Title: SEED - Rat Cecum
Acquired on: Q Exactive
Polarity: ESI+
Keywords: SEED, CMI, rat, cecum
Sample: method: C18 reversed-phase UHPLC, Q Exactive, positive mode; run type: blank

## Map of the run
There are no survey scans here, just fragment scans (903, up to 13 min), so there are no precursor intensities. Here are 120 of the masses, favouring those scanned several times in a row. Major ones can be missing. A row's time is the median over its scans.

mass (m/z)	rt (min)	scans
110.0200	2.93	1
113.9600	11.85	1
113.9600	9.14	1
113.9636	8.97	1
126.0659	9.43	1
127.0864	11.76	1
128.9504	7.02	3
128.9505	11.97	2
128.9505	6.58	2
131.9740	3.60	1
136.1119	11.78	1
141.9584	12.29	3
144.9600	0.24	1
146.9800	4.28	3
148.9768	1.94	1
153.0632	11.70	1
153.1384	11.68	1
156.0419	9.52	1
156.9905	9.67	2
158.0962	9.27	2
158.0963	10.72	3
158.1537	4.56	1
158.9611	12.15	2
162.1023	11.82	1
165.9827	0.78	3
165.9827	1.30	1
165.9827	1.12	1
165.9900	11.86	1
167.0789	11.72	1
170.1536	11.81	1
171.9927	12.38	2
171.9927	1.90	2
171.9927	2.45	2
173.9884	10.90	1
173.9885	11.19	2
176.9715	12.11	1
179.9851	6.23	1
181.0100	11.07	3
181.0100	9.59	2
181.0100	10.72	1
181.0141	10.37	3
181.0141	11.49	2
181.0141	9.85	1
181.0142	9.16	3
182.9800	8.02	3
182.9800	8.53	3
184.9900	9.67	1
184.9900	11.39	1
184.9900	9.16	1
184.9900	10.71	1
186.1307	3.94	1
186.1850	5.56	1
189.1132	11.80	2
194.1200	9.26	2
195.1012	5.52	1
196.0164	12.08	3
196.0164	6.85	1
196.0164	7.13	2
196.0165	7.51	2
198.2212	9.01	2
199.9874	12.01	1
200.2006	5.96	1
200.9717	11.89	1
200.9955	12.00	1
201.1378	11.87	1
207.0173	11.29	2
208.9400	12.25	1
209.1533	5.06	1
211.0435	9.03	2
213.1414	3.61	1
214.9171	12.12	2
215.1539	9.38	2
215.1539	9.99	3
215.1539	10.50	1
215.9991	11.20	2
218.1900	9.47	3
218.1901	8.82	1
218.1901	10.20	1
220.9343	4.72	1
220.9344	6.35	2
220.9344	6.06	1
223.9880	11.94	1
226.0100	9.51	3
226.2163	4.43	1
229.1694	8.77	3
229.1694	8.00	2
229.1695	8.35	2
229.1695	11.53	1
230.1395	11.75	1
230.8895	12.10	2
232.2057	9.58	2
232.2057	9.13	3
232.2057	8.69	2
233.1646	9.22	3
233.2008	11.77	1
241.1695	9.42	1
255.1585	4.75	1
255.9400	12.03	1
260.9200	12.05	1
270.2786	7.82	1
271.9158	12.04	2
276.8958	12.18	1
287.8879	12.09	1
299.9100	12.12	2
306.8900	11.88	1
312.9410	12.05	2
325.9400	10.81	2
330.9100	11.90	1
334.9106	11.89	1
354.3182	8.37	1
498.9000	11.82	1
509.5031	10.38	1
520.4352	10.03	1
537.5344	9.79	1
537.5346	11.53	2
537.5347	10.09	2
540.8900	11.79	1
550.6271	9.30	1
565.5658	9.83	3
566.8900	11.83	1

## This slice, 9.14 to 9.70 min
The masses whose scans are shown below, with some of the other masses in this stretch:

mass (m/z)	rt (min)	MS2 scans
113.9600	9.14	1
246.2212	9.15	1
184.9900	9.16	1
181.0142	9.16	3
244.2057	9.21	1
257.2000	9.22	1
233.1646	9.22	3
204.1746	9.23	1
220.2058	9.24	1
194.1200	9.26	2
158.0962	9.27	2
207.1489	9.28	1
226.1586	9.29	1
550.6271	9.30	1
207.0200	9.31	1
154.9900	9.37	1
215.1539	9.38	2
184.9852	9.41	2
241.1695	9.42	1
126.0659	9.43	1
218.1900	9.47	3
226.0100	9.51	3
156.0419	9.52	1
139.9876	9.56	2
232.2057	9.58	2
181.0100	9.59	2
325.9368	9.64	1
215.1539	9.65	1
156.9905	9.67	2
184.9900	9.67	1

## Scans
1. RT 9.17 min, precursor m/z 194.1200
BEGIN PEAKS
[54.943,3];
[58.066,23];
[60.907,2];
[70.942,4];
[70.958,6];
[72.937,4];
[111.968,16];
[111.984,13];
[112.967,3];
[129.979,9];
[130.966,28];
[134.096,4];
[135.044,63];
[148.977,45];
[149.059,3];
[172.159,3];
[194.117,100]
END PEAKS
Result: Assigned product ions: 149.059 C9H9O2+, 135.044 C8H7O2+, 134.096 C9H12N+, 58.066 C3H8N+. Likely formula C11H15NO2 ([M+H]+, ion C11H16NO2+).

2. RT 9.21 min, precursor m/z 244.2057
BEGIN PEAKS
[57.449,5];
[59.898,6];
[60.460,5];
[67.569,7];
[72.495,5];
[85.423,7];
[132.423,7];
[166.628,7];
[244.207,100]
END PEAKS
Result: Best ion formula, uncertain: C17H26N+. A better scan would help confirm this.

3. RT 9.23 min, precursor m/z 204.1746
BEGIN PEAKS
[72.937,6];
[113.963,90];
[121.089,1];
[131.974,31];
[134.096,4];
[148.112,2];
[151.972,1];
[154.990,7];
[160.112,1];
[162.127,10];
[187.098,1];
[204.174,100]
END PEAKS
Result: Precursor loses C3H6 to 162.127. Best ion formula, uncertain: C14H22N+. This spectrum alone may not be enough to confirm it.

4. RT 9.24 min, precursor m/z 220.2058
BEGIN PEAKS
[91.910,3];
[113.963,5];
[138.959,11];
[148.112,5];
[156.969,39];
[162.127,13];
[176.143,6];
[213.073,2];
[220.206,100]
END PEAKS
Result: Reads as inorganic or metal-containing ion.

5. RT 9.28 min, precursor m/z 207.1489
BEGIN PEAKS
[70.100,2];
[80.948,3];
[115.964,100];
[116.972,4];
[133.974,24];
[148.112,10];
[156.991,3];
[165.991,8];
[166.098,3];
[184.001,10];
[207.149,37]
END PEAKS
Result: Best ion formula, uncertain: C12H19N2O+. Another ion of the same compound would help confirm this.

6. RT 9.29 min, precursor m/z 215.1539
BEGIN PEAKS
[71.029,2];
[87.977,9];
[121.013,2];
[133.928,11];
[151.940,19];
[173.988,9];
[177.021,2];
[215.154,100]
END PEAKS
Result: Reads as inorganic or metal-containing ion.

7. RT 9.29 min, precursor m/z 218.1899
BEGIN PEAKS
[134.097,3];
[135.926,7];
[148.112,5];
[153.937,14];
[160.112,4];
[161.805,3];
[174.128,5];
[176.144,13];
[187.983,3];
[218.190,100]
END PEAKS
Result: Precursor loses C3H6 to 176.144. Assigned product ions: 176.144 C12H18N+, 174.128 C12H16N+. Best ion formula, uncertain: C15H24N+.
Chance of each structure for C15H23N [M+H]+:
- 3,5,5,8,8-pentamethyl-6,7-dihydronaphthalen-2-amine, Cc1cc2c(cc1N)C(C)(C)CCC2(C)C: 0.21
- Myrmicarin 217, CCCc1c(CC)c2n3c1CCC3CCC2: 0.15
- other: 0.64

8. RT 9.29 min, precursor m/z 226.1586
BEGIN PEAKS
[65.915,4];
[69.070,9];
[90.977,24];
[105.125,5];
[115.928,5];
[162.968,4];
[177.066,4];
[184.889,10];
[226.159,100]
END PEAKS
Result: The ion is C16H20N+. A better scan would help confirm this.

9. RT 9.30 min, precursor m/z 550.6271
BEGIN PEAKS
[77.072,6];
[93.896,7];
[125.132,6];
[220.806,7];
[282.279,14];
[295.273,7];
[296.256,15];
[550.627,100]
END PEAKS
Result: Best ion formula, uncertain: C38H80N+.

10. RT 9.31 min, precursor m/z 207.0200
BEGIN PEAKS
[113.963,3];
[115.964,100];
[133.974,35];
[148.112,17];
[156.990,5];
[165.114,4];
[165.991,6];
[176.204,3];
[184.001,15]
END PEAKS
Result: Reads as inorganic or metal-containing ion. A better scan would help confirm this.

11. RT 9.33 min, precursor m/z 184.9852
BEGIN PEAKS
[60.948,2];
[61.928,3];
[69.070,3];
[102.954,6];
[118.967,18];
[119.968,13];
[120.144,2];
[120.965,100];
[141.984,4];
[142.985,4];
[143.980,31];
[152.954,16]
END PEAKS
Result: Reads as inorganic or metal-containing ion.

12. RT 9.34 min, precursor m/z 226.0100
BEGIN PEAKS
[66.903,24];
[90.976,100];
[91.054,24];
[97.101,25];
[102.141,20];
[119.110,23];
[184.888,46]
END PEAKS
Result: Not annotated.

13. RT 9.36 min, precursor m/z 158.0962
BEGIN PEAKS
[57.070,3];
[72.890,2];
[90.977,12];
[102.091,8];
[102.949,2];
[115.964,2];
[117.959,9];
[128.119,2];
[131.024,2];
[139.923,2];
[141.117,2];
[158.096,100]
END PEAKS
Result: Reads as inorganic or metal-containing ion. A better scan would help confirm this.

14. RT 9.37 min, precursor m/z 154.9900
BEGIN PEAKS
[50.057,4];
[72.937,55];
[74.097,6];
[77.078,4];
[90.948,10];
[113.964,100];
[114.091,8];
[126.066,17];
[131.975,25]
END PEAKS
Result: Reads as inorganic or metal-containing ion.

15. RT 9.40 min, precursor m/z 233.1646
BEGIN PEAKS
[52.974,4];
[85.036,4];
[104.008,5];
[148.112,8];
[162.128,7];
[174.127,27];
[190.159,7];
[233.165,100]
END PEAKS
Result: Precursor loses HNCO to 190.159. Assigned product ions: 190.159 C13H20N+, 174.127 C12H16N+, 162.128 C11H16N+, 148.112 C10H14N+. Likely formula C14H20N2O ([M+H]+, ion C14H21N2O+).

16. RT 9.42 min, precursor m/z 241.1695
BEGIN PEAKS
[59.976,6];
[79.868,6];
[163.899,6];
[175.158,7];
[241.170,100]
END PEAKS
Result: Best ion formula, uncertain: C16H21N2+. A better scan would help confirm this.

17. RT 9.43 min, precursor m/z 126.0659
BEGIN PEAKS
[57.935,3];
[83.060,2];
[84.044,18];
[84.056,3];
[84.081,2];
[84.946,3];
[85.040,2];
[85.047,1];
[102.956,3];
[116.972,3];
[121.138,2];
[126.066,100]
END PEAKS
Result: Assigned ions: 85.040 C3H5N2O+, 84.056 C3H6N3+, 84.044 C4H6NO+, 83.060 C4H7N2+. Likely formula C5H7N3O ([M+H]+, ion C5H8N3O+).
Chance of each structure for C5H7N3O [M+H]+:
- 2-amino-4-hydroxy-6-methylpyrimidine, Cc1cc(O)nc(N)n1: 0.48
- other: 0.52

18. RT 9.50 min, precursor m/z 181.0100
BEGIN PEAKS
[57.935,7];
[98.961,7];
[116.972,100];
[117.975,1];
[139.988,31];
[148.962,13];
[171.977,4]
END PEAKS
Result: Reads as inorganic or metal-containing ion.

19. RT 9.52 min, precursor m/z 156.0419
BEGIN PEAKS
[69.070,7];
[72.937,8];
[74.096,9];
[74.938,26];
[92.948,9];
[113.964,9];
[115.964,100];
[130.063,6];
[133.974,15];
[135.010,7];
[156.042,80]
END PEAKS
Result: Reads as inorganic or metal-containing ion.

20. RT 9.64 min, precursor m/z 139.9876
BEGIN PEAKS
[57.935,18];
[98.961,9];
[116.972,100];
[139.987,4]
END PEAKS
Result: Reads as inorganic or metal-containing ion.

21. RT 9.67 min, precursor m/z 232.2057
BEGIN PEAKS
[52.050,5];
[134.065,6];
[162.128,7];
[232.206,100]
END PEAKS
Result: Likely formula C16H25N ([M+H]+, ion C16H26N+).

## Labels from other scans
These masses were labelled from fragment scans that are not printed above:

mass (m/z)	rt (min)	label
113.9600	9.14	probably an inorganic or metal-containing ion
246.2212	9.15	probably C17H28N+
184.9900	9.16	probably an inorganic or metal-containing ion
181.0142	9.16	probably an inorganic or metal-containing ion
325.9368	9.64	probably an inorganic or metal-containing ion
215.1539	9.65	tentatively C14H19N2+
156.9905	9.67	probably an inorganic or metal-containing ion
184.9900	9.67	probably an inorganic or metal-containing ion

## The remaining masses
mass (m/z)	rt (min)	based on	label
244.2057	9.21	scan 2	tentatively C17H26N+
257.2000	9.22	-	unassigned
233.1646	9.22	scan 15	probably C14H20N2O [M+H]+
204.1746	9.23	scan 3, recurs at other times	tentatively C14H22N+ (perhaps background, or a peak's tail)
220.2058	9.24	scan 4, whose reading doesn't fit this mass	unassigned
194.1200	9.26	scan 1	probably C11H15NO2 [M+H]+
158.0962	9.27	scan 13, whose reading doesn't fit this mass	unassigned
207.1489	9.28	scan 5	tentatively C12H19N2O+
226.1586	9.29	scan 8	probably C16H20N+
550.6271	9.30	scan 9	tentatively C38H80N+
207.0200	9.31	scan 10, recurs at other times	probably an inorganic or metal-containing ion (perhaps background, or a peak's tail)
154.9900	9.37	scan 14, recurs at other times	probably an inorganic or metal-containing ion (perhaps background, or a peak's tail)
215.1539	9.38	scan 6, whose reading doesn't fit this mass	unassigned
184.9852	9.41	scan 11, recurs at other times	probably an inorganic or metal-containing ion (perhaps background, or a peak's tail)
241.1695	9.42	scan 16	tentatively C16H21N2+
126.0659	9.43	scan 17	probably C5H7N3O [M+H]+
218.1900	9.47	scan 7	tentatively C15H24N+
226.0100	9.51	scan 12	unassigned
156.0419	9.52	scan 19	probably an inorganic or metal-containing ion
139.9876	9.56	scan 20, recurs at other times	probably an inorganic or metal-containing ion (perhaps background, or a peak's tail)
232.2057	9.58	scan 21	probably C16H25N [M+H]+
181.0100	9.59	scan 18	probably an inorganic or metal-containing ion